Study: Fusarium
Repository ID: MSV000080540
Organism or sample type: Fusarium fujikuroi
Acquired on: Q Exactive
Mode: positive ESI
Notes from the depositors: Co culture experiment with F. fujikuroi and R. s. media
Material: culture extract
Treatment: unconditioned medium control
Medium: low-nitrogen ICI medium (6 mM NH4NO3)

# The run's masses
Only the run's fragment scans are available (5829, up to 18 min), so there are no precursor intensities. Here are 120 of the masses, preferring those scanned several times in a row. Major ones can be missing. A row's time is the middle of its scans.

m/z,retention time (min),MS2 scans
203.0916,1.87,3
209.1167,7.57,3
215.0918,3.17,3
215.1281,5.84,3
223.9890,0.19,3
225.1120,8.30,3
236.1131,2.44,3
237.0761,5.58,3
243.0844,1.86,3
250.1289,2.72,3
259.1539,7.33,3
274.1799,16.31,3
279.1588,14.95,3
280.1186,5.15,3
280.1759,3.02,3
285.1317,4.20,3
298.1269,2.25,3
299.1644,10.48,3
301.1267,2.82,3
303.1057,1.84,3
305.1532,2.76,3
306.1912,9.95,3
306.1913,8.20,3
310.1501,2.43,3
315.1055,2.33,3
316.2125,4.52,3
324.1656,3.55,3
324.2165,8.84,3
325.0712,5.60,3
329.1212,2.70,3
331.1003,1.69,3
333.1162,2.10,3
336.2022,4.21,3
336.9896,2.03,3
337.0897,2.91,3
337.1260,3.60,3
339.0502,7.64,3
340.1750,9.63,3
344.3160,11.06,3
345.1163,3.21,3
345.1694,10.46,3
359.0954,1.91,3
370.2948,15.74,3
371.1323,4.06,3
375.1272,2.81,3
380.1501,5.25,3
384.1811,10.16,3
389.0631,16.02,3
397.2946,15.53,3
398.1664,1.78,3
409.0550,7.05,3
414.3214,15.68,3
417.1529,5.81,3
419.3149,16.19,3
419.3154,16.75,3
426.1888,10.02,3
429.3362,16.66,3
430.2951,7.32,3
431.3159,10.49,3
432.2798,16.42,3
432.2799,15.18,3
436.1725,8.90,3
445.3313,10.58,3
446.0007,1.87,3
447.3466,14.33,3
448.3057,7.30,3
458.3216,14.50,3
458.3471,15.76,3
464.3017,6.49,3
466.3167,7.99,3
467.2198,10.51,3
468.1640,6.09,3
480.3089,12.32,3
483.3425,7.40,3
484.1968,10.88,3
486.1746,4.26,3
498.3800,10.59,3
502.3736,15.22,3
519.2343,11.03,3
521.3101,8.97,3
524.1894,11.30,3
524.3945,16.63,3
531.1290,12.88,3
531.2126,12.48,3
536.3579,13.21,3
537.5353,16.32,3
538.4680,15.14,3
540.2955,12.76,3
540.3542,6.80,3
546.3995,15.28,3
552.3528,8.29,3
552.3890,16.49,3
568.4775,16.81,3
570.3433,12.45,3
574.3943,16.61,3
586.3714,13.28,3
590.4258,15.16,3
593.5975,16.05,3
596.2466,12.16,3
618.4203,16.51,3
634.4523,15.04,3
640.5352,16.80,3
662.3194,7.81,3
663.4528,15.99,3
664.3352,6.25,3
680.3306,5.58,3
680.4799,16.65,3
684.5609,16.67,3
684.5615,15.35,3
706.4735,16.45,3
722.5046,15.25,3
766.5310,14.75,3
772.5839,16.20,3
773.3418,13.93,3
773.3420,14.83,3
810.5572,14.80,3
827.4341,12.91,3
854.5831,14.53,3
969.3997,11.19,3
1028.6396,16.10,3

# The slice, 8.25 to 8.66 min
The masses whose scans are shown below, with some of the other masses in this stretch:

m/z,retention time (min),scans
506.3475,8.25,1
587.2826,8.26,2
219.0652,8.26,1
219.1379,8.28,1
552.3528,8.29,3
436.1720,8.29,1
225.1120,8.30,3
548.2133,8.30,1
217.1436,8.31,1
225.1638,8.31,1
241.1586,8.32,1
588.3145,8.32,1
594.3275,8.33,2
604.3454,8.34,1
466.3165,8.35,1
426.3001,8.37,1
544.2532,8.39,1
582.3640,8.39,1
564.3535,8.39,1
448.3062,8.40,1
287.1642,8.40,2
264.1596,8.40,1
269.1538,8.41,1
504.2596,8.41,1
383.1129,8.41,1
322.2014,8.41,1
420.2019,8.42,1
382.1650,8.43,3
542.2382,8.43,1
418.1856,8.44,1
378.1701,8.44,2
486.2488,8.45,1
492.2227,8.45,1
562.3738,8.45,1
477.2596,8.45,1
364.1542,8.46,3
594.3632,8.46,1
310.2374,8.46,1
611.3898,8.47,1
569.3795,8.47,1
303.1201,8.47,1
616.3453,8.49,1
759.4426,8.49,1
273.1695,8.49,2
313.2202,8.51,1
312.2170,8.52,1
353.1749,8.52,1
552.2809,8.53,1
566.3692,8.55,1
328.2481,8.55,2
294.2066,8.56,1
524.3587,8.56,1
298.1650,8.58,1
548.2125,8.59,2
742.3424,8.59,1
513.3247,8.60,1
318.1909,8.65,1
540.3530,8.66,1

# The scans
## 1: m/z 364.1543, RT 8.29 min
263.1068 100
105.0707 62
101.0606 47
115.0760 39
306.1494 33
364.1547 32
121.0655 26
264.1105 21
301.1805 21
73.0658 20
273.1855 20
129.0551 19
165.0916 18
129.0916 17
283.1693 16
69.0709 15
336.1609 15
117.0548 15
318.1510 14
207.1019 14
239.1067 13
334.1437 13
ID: Best ion formula, uncertain: C22H22NO4+. (p = 0.90)

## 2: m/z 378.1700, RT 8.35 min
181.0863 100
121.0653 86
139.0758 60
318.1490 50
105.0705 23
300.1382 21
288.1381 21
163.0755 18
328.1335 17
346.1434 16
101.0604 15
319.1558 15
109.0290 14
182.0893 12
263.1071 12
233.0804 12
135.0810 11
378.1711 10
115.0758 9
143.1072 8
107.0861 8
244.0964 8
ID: Ion formula C23H24NO4+; adduct and structure open. Another ion of the same compound would help confirm this. (p = 0.94)

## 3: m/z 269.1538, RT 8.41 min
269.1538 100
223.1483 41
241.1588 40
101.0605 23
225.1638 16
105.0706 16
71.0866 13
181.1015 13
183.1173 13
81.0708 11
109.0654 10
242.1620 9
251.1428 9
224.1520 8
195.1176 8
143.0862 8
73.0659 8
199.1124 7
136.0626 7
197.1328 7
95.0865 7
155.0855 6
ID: Ion formula C18H21O2+; adduct and structure open. (p = 0.95)

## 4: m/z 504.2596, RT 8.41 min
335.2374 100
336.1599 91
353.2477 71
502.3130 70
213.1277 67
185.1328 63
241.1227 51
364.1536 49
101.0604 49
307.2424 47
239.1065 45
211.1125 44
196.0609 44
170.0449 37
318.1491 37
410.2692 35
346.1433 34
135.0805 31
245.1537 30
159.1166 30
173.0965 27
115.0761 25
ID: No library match. No formula scored well. By mass alone: 159.1166 C12H15+, 115.0761 C6H11O2+, 101.0604 C5H9O2+.

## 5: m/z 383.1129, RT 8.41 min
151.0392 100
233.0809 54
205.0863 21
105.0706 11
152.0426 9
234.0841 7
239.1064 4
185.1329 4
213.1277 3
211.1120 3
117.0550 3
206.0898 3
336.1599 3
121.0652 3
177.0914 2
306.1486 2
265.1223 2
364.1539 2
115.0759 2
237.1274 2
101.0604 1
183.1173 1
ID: Ion C21H19O7+, likely [M+H]+ of C21H18O7; structure open. (p = 0.86).
Ranked candidates: 0.32 mitorubrin, CC=CC1=CC2=CC(=O)C(C)(OC(=O)c3c(C)cc(O)cc3O)C(=O)C2=CO1 as [M+H]+; 0.06 Talaraculone F, Cc1cc(O)cc(O)c1C(=O)OC1C2=COC(C=CCO)=CC2=CC(=O)C1(C)O as [M+H-H2O]+; 0.05 Purpurquinone C, CC=CC1=CC2=CC(=O)C(C)(OC(=O)c3c(C)cc(O)cc3O)C(=O)C2(O)CO1 as [M+H-H2O]+; 0.57 other

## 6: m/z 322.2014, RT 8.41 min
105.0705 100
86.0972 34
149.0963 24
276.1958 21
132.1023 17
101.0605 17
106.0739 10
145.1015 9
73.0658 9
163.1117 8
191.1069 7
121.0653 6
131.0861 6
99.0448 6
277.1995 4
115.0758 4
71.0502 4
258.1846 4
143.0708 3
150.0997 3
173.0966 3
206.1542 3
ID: Ion formula C18H28NO4+; adduct and structure open. (p = 0.99)

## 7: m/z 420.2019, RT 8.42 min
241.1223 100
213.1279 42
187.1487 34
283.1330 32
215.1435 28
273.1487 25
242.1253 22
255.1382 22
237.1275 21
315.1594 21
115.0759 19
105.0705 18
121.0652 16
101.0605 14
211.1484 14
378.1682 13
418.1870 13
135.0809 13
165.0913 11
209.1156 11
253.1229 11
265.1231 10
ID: Assigned product ions: 241.1223 C16H17O2+, 213.1279 C15H17O+, 187.1487 C14H19+. Best ion formula, uncertain: C22H30NO7+. (p = 0.80)

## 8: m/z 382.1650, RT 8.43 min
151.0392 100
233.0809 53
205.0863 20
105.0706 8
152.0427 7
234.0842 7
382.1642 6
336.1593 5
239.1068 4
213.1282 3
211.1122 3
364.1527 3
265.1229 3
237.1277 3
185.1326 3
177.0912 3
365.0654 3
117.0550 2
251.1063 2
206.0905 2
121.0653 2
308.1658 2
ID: Fragments: 233.0809 C13H13O4+, 151.0392 C8H7O3+. Ion formula C22H24NO5+; adduct and structure open. (p = 0.97)

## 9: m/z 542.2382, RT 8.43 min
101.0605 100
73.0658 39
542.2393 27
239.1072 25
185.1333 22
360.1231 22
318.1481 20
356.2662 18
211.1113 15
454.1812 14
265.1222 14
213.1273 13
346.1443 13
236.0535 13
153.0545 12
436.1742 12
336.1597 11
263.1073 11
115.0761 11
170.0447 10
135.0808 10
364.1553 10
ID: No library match. No formula scored well. By mass alone: 135.0808 C9H11O+, 115.0761 C6H11O2+, 101.0605 C5H9O2+, 73.0658 C4H9O+.

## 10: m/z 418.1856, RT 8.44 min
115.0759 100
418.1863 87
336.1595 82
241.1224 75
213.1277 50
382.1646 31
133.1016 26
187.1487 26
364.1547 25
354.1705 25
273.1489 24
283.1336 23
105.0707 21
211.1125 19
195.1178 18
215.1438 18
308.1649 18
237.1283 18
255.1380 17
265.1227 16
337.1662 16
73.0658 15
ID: Ion C22H28NO7+, likely [M+H]+ of C22H27NO7; structure open. (p = 0.97)

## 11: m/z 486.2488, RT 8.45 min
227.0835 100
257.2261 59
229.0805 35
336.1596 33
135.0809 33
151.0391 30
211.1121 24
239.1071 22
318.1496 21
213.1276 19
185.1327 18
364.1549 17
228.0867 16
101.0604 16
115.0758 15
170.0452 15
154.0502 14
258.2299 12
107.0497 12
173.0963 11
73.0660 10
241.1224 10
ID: Best ion formula, uncertain: C27H36NO7+. This scan alone may not settle the call. (p = 0.77)

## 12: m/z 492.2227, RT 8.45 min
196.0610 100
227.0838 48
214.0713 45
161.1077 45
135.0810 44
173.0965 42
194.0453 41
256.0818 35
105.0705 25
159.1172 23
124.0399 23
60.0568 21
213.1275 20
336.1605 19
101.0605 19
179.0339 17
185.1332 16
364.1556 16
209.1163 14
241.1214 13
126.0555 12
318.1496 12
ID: Ion C25H34NO9+, likely [M+H]+ of C25H33NO9; structure open. This scan alone may not settle the call. (p = 0.73)

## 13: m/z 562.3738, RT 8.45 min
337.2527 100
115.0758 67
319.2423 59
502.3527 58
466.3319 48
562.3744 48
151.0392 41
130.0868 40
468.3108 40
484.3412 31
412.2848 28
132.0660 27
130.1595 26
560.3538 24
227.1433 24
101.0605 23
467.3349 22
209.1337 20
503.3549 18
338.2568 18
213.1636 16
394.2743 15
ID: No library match. No formula scored well. Mass differences fit C2H4O2 to 502.3527. By mass alone: 132.0660 C5H10NO3+, 130.1595 C8H20N+, 130.0868 C6H12NO2+, 115.0758 C6H11O2+, 101.0605 C5H9O2+.

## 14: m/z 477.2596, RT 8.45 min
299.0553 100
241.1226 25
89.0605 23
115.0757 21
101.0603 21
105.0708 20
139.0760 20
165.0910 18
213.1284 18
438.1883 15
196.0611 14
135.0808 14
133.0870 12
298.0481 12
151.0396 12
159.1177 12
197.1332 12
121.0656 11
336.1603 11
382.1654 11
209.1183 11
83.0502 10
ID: Best ion formula, uncertain: C25H37N2O7+. Another ion of the same compound would help confirm this. (p = 0.67)

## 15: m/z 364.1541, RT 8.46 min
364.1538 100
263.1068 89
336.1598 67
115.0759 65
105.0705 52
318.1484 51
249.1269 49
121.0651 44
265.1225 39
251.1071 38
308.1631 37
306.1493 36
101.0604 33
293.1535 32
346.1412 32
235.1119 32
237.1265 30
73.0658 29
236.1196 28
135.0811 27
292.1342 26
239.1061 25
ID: Peaks explained: 336.1598 C21H22NO3+, 263.1068 C18H15O2+. Ion formula C22H22NO4+; adduct and structure open. (p = 0.96)

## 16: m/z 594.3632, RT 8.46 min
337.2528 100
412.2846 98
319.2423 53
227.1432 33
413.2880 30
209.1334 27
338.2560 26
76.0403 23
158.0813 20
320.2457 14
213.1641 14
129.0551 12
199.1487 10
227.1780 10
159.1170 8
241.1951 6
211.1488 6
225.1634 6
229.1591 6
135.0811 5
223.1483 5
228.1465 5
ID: Ion C32H52NO9+, likely [M+H]+ of C32H51NO9; structure open. (p = 0.79)

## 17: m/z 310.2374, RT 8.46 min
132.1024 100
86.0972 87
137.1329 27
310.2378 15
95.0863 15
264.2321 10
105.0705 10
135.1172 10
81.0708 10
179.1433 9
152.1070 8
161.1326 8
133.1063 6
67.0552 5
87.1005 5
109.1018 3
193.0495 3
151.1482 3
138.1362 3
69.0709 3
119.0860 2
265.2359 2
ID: Assigned product ions: 132.1024 C6H14NO2+, 86.0972 C5H12N+. Ion formula C18H32NO3+; adduct and structure open. (p = 1.00) Likely class: Carboxylic acids and derivatives.

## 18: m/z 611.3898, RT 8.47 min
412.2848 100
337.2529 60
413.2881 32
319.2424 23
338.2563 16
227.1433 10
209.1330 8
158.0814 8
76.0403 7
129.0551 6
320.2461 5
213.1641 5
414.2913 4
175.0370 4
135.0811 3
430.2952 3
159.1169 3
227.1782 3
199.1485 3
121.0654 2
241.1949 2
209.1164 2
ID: Elutes with scan 16, and the two masses fit one molecule, C32H51NO9, as [M+H]+ there and [M+NH4]+ here. The ion is then C32H55N2O9+.

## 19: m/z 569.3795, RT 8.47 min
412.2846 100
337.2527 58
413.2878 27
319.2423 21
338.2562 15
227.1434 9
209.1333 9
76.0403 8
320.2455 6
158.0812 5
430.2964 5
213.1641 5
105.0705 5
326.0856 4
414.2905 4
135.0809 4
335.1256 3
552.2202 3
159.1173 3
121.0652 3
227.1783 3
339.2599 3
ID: Ion C30H53N2O8+, likely [M+NH4]+ of C30H49NO8; structure open.

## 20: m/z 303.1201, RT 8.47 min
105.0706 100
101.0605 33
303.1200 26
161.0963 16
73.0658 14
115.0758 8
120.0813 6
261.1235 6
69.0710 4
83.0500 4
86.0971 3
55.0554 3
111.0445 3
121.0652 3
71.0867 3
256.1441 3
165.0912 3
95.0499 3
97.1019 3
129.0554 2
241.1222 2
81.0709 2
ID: Ion C15H20NaO5+, likely [M+Na]+ of C15H20O5; structure open. Another ion of the same compound would help confirm this. (p = 0.70)

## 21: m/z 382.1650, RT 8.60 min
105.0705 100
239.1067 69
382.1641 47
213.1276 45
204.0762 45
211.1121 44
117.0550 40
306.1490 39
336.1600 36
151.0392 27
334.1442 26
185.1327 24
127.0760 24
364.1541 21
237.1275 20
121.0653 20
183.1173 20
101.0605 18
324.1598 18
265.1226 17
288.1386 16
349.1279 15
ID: Best ion formula, uncertain: C22H24NO5+. (p = 0.82)

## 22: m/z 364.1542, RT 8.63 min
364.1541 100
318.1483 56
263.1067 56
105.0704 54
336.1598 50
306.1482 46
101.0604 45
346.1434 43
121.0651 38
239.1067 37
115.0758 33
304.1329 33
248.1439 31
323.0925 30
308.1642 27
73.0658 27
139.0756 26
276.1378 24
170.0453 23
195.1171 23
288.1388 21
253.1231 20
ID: Assigned product ions: 336.1598 C21H22NO3+, 318.1483 C21H20NO2+, 263.1067 C18H15O2+, 105.0704 C8H9+. Ion formula C22H22NO4+; adduct and structure open. (p = 0.96)

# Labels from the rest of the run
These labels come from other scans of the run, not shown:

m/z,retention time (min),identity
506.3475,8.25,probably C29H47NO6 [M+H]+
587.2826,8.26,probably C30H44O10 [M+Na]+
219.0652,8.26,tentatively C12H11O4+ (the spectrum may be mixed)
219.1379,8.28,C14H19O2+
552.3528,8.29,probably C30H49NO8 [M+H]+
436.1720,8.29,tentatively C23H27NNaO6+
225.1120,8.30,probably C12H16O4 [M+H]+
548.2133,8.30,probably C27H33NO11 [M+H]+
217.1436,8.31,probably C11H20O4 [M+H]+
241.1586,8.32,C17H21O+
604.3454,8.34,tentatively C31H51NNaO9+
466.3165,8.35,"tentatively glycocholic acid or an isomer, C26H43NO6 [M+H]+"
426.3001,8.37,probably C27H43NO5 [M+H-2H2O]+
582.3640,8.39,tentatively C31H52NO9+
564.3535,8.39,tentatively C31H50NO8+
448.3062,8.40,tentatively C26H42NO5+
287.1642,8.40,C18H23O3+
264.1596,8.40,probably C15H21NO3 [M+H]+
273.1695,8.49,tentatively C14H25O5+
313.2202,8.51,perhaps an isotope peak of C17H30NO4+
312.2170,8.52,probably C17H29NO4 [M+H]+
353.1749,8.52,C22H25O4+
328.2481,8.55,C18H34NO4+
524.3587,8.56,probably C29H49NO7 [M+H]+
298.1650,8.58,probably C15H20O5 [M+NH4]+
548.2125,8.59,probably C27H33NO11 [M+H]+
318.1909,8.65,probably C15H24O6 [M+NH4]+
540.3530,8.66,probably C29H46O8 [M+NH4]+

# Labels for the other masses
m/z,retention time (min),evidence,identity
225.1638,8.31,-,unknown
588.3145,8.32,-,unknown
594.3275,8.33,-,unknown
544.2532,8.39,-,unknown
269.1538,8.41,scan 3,C18H21O2+
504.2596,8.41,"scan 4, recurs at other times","unknown (perhaps background, or a peak's tail)"
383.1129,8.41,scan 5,probably C21H18O7 [M+H]+
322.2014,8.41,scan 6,C18H28NO4+
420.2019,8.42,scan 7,tentatively C22H30NO7+
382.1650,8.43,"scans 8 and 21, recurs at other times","C22H24NO5+ (perhaps background, or a peak's tail)"
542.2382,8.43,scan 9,unknown
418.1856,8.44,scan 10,probably C22H27NO7 [M+H]+
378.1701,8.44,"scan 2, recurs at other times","probably C23H24NO4+ (perhaps background, or a peak's tail)"
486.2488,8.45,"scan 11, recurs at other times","tentatively C27H36NO7+ (perhaps background, or a peak's tail)"
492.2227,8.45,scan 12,probably C25H33NO9 [M+H]+
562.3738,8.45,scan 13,unknown
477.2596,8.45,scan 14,tentatively C25H37N2O7+
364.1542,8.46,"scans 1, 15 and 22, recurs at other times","tentatively C22H22NO4+ (perhaps background, or a peak's tail)"
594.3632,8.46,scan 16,probably C32H51NO9 [M+H]+
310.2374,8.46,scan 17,C18H32NO3+
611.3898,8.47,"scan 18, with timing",probably [M+NH4]+ of the molecule that gives 594.3632 (C32H51NO9)
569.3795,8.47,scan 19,probably C30H49NO8 [M+NH4]+
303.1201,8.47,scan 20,probably C15H20O5 [M+Na]+
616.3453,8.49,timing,probably [M+Na]+ of the molecule that gives 594.3632 (C32H51NO9)
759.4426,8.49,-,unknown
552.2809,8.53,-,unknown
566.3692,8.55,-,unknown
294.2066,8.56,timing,probably [M+H-H2O]+ of the molecule that gives 312.2170 (C17H29NO4)
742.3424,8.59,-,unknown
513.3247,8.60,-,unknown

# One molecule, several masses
- At 8.46 min, 3 masses probably come from one molecule, C32H51NO9: 594.3632 [M+H]+, 616.3453 [M+Na]+ and 611.3898 [M+NH4]+.
- At 8.52 min, 2 masses probably come from one molecule, C17H29NO4: 312.2170 [M+H]+ and 294.2066 [M+H-H2O]+.